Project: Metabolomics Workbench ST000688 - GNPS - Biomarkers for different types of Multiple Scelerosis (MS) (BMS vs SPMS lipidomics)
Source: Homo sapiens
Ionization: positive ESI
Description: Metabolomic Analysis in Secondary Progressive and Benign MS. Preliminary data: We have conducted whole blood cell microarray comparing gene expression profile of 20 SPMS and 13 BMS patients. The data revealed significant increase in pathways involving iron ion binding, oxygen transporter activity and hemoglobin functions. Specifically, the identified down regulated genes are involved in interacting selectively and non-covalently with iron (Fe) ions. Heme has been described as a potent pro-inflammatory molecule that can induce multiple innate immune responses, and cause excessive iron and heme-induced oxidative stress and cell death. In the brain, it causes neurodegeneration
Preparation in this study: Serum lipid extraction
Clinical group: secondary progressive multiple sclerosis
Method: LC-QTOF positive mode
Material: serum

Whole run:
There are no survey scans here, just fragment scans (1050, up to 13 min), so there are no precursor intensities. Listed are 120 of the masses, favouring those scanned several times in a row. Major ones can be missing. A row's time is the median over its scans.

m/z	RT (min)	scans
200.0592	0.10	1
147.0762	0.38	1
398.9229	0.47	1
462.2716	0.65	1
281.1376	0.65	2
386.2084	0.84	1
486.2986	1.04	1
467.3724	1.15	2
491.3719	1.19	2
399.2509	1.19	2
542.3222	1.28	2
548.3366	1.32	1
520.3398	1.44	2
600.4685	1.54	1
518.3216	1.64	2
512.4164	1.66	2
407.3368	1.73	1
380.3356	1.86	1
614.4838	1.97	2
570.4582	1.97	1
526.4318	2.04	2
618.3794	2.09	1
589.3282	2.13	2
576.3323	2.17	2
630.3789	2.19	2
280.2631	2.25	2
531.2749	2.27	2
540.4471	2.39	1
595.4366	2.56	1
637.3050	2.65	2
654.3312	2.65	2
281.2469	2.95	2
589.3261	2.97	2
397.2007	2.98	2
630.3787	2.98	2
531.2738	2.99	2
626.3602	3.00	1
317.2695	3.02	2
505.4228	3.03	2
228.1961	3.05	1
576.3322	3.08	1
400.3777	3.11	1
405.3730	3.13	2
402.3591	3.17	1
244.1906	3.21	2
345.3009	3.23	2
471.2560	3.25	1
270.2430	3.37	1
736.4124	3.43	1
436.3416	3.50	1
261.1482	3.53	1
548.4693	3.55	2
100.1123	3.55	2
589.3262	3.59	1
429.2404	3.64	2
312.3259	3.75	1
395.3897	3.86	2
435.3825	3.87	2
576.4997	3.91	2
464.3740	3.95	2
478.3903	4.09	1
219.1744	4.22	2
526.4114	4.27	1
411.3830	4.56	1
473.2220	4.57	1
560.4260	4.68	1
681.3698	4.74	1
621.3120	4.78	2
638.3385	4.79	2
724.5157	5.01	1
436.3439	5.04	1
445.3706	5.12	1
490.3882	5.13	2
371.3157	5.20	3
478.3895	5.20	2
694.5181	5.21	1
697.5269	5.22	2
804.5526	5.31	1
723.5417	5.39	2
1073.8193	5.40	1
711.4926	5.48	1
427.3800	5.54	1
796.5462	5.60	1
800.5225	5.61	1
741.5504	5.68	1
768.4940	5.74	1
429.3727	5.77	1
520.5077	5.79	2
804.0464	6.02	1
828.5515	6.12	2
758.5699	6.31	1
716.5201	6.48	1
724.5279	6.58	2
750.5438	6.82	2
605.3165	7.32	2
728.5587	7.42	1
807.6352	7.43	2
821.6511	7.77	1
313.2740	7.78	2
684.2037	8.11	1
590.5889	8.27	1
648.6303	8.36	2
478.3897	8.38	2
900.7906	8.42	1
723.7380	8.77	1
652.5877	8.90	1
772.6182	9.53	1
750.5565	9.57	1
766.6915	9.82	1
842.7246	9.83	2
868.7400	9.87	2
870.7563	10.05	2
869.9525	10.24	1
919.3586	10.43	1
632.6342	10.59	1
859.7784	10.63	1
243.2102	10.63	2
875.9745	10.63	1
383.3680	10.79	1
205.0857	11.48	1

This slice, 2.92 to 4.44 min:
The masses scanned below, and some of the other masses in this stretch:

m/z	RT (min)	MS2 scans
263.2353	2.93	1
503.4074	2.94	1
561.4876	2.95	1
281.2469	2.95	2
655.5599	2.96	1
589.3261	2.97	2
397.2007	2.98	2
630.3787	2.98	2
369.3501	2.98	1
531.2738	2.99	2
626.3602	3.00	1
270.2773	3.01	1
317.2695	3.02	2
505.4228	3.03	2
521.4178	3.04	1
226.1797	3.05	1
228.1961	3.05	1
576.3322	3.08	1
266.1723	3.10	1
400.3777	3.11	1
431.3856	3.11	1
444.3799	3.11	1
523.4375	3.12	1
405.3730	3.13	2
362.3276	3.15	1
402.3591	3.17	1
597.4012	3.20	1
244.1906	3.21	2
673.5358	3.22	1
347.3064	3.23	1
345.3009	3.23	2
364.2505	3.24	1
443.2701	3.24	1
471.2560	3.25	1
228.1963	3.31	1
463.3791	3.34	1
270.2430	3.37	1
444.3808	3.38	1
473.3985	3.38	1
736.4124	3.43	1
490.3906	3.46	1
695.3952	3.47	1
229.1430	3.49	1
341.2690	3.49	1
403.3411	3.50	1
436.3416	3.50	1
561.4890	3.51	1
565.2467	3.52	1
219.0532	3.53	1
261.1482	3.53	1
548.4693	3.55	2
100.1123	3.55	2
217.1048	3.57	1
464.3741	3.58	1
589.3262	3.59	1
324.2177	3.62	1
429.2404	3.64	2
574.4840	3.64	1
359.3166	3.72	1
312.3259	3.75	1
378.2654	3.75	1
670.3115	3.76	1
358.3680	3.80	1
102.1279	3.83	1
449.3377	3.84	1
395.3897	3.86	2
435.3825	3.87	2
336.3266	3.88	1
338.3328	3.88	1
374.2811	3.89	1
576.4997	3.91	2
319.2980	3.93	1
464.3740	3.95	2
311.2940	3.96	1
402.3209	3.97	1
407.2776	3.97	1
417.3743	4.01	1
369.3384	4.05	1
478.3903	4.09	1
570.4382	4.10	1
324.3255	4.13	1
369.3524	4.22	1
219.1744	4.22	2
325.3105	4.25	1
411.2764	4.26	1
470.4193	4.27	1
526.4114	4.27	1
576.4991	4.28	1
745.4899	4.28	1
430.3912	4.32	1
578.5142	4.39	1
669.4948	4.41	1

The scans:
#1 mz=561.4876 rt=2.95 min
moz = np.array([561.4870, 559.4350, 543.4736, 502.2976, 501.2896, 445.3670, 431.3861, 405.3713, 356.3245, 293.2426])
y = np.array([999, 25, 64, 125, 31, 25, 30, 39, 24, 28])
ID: Ion formula probably C36H65O4+. A better scan would help confirm this.

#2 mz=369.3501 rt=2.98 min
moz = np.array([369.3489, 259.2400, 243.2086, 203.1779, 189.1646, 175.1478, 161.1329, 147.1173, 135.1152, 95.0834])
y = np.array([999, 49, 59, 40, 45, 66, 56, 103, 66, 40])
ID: [M+H-H2O]+ of C27H46O; a weak lead is Cholesterol, CC(C)CCCC(C)C1CCC2C3CC=C4CC(O)CCC4(C)C3CCC12C or something close to it.
Ranked candidates for C27H46O [M+H-H2O]+:
Cholesterol, CC(C)CCCC(C)C1CCC2C3CC=C4CC(O)CCC4(C)C3CCC12C: 0.29
other: 0.71
Peaks:
m/z 369.3489 precursor
m/z 259.2400 C19H31+ loss of C8H14
m/z 243.2086 C18H27+ loss of C9H18
m/z 203.1779 C15H23+ loss of C12H22
m/z 189.1646 C14H21+ loss of C13H24
m/z 175.1478 C13H19+ loss of C14H26
m/z 161.1329 C12H17+
m/z 147.1173 C11H15+

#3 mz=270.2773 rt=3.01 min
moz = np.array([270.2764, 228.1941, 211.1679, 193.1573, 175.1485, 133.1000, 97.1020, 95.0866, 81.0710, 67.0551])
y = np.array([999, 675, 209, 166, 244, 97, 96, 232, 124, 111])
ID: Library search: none. Formula: undetermined. Small ions: 67.0551 C5H7+.

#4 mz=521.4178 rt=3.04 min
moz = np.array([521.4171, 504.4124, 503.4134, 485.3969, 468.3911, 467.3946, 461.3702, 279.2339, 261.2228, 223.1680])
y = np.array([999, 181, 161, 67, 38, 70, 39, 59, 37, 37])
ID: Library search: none. Formula: undetermined. Losses from the precursor: 2 H2O to 485.3969.

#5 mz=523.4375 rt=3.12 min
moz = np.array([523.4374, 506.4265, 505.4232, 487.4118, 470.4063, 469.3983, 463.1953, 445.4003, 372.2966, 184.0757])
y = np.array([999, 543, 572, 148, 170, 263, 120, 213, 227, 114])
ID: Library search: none. Formula: undetermined. Losses from the precursor: H2O to 505.4232, 2 H2O to 487.4118.

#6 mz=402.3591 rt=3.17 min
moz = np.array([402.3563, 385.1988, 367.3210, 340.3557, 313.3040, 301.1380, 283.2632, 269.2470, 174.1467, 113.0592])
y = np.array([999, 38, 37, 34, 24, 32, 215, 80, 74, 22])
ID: Ion formula probably C23H48NO4+. A better scan would help confirm this.
Peaks:
m/z 402.3563 precursor
m/z 367.3210 C23H43O3+ loss of H2O + NH3
m/z 340.3557 C22H46NO+ loss of CH2O3
m/z 283.2632 C18H35O2+ loss of C5H13NO2
m/z 269.2470 C17H33O2+ loss of C6H15NO2
m/z 113.0592 C6H9O2+

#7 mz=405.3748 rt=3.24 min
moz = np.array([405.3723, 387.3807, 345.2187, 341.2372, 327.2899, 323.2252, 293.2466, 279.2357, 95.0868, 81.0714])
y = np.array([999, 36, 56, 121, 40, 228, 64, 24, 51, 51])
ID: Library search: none. Formula: undetermined.

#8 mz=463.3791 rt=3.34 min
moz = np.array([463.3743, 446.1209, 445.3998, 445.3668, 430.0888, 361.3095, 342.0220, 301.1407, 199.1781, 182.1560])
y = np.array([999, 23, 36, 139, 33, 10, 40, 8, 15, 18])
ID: Ion formula probably C29H51O4+.

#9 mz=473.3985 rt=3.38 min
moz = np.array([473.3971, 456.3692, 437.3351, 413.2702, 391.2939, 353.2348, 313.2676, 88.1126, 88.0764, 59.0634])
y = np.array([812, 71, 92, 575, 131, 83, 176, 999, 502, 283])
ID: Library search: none. Formula: undetermined. Small ions: 88.1126 C5H14N+, 88.0764 C4H10NO+.

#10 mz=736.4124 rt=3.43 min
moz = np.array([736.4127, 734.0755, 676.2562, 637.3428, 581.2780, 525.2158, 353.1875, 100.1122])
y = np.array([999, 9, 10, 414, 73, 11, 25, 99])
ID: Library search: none. Tentative formulas, best first: C35H62NO15+ 0.26. Small ions: 100.1122 C6H14N+.

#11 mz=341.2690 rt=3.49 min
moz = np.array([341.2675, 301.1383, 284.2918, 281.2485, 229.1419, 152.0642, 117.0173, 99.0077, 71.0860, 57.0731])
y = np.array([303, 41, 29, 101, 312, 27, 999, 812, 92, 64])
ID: [M+H]+ of C20H36O4, probably Bis(2-ethylhexyl), CCCCC(CC)COC(=O)C=CC(=O)OCC(CC)CCCC. Class: Fatty Acyls.
Ranked candidates for C20H36O4 [M+H]+:
Bis(2-ethylhexyl), CCCCC(CC)COC(=O)C=CC(=O)OCC(CC)CCCC: 0.79
other: 0.21
Peaks:
m/z 341.2675 precursor
m/z 281.2485 C18H33O2+ loss of C2H4O2
m/z 229.1419 C12H21O4+ (piece *OC(=O)C=CC(=O)OCC(CC)CCCC)
m/z 117.0173 C4H5O4+
m/z 99.0077 C4H3O3+
m/z 71.0860 C5H11+

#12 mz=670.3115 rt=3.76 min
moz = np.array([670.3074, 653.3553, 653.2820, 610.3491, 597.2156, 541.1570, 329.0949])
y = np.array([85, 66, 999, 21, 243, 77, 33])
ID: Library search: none. Tentative formulas, best first: C36H45N3NaO8+ 0.32. Losses from the precursor: NH3 to 653.2820.

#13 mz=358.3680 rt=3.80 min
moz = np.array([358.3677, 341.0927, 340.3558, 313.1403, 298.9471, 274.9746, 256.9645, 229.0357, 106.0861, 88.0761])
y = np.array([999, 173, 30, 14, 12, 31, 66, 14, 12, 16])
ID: Ion formula probably C22H48NO2+.

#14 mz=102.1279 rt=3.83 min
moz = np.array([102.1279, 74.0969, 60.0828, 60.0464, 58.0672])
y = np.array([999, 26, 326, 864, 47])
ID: Ion formula probably C6H16N+.

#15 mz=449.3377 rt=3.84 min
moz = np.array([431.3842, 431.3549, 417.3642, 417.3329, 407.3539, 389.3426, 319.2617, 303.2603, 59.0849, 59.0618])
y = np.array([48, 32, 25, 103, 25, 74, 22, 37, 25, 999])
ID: Ion formula probably C26H45N2O4+. A better scan would help confirm this.

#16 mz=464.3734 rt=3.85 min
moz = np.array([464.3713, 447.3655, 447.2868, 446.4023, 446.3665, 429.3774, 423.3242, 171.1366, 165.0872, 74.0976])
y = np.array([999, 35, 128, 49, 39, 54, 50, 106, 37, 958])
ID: Ion formula probably C28H50NO4+. A better scan would help confirm this.

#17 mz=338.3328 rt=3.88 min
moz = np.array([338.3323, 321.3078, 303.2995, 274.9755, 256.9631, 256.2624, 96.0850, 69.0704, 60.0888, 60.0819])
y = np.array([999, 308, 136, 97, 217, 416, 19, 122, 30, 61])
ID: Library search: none. Formula: undetermined. Small ions: 69.0704 C5H9+, 60.0819 C3H10N+.

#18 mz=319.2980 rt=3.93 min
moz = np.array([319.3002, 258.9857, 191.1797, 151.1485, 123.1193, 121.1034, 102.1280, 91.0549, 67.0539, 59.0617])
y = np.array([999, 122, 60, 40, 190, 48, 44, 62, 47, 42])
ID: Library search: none. Formula: undetermined. Small ions: 151.1485 C11H19+, 102.1280 C6H16N+, 91.0549 C7H7+, 67.0539 C5H7+. Often a marker: 91.0549 (benzyl or tropylium); isomers are possible.

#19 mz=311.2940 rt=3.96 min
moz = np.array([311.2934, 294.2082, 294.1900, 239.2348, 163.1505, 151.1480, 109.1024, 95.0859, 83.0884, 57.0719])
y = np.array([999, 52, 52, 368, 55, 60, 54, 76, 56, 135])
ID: Composition C20H39O2+; not identified further. A better scan would help confirm this.
Peaks:
m/z 311.2934 precursor
m/z 239.2348 C16H31O+ loss of C4H8O
m/z 151.1480 C11H19+ loss of C9H20O2
m/z 95.0859 C7H11+

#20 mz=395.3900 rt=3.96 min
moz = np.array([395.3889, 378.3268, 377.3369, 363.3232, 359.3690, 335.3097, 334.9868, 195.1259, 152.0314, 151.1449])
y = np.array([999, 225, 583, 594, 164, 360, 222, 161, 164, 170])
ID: Ion formula probably C26H51O2+. A better scan would help confirm this.

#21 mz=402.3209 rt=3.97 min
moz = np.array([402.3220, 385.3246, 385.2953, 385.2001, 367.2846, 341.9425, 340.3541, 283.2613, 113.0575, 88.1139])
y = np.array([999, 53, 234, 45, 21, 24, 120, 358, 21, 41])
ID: Ion formula probably C22H44NO5+.
Peaks:
m/z 402.3220 precursor
m/z 385.2953 C22H41O5+ loss of NH3
m/z 367.2846 C22H39O4+ loss of H2O + NH3
m/z 283.2613 C18H35O2+ loss of C4H9NO3

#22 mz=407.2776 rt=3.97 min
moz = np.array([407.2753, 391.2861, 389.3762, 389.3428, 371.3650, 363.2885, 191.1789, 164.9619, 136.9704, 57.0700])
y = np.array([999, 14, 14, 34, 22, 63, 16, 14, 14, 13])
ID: Ion formula probably C22H40NaO5+. A better scan would help confirm this.

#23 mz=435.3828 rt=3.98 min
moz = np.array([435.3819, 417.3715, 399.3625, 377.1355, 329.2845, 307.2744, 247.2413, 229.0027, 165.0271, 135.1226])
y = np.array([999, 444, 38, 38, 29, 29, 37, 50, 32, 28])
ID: C28H51O3+; most likely C28H50O3 as [M+H]+. No structure assigned.
Peaks:
m/z 435.3819 precursor
m/z 417.3715 C28H49O2+ loss of H2O
m/z 399.3625 C28H47O+ loss of 2 H2O
m/z 247.2413 C18H31+ loss of C10H20O3

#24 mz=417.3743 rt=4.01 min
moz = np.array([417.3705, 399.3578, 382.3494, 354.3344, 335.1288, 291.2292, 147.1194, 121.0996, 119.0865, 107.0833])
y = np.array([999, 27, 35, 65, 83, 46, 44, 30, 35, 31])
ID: Ion formula probably C28H49O2+.

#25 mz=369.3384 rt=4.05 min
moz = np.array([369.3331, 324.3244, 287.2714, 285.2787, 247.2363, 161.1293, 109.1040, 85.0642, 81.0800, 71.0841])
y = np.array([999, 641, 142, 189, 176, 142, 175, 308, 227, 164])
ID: Ion formula probably C23H45O3+. A better scan would help confirm this.

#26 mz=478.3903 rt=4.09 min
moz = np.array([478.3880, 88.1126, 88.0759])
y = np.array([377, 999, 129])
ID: Ion formula probably C29H52NO4+.
Peaks:
m/z 478.3880 precursor
m/z 88.1126 C5H14N+
m/z 88.0759 C4H10NO+

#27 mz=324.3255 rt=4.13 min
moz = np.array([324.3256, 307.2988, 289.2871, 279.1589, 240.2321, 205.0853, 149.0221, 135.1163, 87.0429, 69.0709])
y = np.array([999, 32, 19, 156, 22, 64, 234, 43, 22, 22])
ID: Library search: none. Formula: undetermined. Losses from the precursor: NH3 to 307.2988. Small ions: 87.0429 C4H7O2+, 69.0709 C5H9+.

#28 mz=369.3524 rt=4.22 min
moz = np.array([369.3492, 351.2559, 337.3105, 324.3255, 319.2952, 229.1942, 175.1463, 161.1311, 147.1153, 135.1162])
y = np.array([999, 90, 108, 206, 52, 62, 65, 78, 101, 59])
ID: Composition C27H45+; not identified further.

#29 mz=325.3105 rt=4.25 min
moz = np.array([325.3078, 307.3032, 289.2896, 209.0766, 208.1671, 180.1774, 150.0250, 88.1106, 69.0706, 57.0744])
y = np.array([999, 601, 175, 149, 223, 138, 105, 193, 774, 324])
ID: Ion formula probably C21H41O2+.

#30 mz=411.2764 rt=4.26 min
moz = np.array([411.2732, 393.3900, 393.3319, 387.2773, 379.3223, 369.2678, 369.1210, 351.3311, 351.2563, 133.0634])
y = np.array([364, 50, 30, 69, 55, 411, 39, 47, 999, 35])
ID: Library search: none. Tentative formulas, best first: C24H35N4O2+ 0.09.

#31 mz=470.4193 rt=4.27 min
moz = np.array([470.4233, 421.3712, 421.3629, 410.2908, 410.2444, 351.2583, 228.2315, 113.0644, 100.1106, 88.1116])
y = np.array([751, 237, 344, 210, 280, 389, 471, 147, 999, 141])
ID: Ion formula probably C28H56NO4+.

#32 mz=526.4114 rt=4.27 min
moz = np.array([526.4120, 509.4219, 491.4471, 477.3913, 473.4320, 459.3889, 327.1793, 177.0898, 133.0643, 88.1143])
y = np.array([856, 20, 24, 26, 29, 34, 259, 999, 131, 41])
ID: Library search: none. Tentative formulas, best first: C30H56NO6+ 0.64. Under C30H56NO6+: assigned product ions: 327.1793 C17H27O6+, 177.0898 C11H13O2+, 133.0643 C9H9O+.

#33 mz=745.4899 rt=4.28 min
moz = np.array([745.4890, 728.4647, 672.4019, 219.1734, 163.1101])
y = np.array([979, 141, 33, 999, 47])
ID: [M+NH4]+ of C44H61N3O6; best candidate, uncertain: CC(C)(C)c1cc(Cn2c(=O)n(Cc3cc(C(C)(C)C)c(O)c(C(C)(C)C)c3)c(=O)n(Cc3cc(C(C)(C)C)c(O)c(C(C)(C)C)c3)c2=O)ccc1O. Class: Benzene and substituted derivatives.
Ranked candidates for C44H61N3O6 [M+NH4]+:
CC(C)(C)c1cc(Cn2c(=O)n(Cc3cc(C(C)(C)C)c(O)c(C(C)(C)C)c3)c(=O)n(Cc3cc(C(C)(C)C)c(O)c(C(C)(C)C)c3)c2=O)ccc1O: 0.67
other: 0.33
Peaks:
m/z 745.4890 precursor
m/z 728.4647 C44H62N3O6+ loss of NH3
m/z 219.1734 C15H23O+

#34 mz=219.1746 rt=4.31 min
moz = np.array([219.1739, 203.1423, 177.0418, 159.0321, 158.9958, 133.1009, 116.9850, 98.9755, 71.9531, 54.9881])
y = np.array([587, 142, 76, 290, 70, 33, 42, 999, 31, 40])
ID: Composition C15H23O+; not identified further. A better scan would help confirm this. Much of the strong signal is not assigned to this ion.

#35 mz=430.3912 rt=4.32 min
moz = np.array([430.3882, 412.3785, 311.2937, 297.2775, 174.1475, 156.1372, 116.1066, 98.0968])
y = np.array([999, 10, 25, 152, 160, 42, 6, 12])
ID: C25H52NO4+; most likely C25H51NO4 as [M+H]+. No structure assigned. Class: Fatty Acyls.
Ranked candidates for C25H51NO4 [M+H]+:
CCCCCCCCCCCCCCCC(=O)OC(C)CN(CC(C)O)CC(C)O (in silico): 0.17
other: 0.83
Peaks:
m/z 430.3882 precursor
m/z 412.3785 C25H50NO3+ loss of H2O
m/z 311.2937 C20H39O2+ loss of C5H13NO2
m/z 297.2775 C19H37O2+ loss of C6H15NO2
m/z 174.1475 C9H20NO2+
m/z 156.1372 C9H18NO+
m/z 116.1066 C6H14NO+
m/z 98.0968 C6H12N+

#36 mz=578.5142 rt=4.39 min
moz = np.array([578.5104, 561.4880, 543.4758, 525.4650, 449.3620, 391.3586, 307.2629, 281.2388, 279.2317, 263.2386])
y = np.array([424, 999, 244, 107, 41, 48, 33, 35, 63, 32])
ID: C36H68NO4+; most likely C36H64O4 as [M+NH4]+. No structure assigned.
Peaks:
m/z 578.5104 precursor
m/z 561.4880 C36H65O4+ loss of NH3
m/z 543.4758 C36H63O3+ loss of H2O + NH3
m/z 525.4650 C36H61O2+ loss of 2 H2O + NH3
m/z 449.3620 C28H49O4+ loss of C8H19N
m/z 391.3586 C26H47O2+ loss of C10H21NO2
m/z 279.2317 C18H31O2+

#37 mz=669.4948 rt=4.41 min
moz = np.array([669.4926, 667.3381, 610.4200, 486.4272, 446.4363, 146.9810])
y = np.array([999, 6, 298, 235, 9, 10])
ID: Tentatively the lipid SM 30:1;O2 (C35H71N2O6P, [M+Na]+).
Peaks:
m/z 669.4926 precursor
m/z 610.4200 C32H62NNaO6P+ loss of C3H9N

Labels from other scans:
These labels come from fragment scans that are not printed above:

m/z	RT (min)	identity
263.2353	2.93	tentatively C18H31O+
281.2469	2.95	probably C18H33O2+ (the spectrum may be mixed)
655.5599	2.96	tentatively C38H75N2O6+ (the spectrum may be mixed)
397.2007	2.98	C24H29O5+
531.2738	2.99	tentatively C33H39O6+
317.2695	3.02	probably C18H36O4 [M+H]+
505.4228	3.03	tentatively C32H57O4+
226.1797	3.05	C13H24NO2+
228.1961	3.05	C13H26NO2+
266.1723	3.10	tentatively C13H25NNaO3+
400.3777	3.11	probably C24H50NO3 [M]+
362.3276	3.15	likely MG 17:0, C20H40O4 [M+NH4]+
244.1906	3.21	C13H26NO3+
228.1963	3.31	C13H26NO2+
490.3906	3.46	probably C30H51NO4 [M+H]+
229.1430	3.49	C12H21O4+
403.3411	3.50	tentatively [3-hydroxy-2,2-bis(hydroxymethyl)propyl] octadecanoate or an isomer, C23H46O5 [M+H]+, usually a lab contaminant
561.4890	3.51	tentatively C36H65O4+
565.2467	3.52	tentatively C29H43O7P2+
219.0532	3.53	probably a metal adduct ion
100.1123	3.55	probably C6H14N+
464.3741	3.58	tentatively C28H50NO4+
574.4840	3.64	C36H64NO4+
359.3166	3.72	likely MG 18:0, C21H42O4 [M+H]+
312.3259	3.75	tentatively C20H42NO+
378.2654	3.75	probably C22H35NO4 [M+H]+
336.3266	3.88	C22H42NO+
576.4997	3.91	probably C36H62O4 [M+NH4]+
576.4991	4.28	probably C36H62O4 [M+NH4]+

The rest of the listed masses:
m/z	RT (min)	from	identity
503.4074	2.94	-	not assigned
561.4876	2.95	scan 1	tentatively C36H65O4+
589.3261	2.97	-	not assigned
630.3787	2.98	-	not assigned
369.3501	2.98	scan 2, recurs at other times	tentatively Cholesterol or an isomer, C27H46O [M+H-H2O]+ (perhaps background, or a peak's tail)
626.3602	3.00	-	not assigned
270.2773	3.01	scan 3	not assigned
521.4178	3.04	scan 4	not assigned
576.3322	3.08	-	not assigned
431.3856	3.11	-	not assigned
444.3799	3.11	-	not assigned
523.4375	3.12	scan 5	not assigned
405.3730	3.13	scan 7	not assigned
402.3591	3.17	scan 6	tentatively C23H48NO4+
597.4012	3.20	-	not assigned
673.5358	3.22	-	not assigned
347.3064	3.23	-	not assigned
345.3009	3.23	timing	probably [M+H]+ of the molecule that gives 362.3276 (likely MG 17:0)
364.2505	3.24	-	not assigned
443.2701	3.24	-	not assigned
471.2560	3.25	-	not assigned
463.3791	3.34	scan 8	tentatively C29H51O4+
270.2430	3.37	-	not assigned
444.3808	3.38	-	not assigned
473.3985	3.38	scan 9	not assigned
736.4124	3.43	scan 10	not assigned
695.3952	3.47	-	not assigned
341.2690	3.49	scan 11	likely Bis(2-ethylhexyl), C20H36O4 [M+H]+, usually a lab contaminant
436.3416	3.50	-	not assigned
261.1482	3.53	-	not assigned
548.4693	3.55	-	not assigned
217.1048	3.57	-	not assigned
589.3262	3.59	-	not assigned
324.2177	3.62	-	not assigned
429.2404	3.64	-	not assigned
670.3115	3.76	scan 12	not assigned
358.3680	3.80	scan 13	tentatively C22H48NO2+
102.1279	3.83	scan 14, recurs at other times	tentatively C6H16N+ (perhaps background, or a peak's tail)
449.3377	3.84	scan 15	tentatively C26H45N2O4+
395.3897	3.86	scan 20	tentatively C26H51O2+
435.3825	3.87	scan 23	probably C28H50O3 [M+H]+
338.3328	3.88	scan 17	not assigned
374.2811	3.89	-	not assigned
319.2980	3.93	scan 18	not assigned
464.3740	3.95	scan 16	tentatively C28H50NO4+
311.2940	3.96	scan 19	probably C20H39O2+
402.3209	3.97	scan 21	tentatively C22H44NO5+
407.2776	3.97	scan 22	tentatively C22H40NaO5+
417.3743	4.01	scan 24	tentatively C28H49O2+
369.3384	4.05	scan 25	tentatively C23H45O3+
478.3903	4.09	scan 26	tentatively C29H52NO4+
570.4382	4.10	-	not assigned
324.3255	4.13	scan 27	not assigned
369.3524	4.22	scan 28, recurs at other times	probably C27H45+ (perhaps background, or a peak's tail)
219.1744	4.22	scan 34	probably C15H23O+ (the spectrum may be mixed)
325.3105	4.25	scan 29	tentatively C21H41O2+
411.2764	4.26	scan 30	not assigned
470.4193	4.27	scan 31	tentatively C28H56NO4+
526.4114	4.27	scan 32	not assigned
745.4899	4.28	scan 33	tentatively CC(C)(C)c1cc(Cn2c(=O)n(Cc3cc(C(C)(C)C)c(O)c(C(C)(C)C)c3)c(=O)n(Cc3cc(C(C)(C)C)c(O)c(C(C)(C)C)c3)c2=O)ccc1O, C44H61N3O6 [M+NH4]+, usually a lab contaminant
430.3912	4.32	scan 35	probably C25H51NO4 [M+H]+
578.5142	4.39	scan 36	probably C36H64O4 [M+NH4]+
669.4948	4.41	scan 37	tentatively SM 30:1;O2, C35H71N2O6P [M+Na]+

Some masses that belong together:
- At 3.15 min, 2 masses probably come from one molecule, likely MG 17:0 (C20H40O4): 362.3276 [M+NH4]+ and 345.3009 [M+H]+.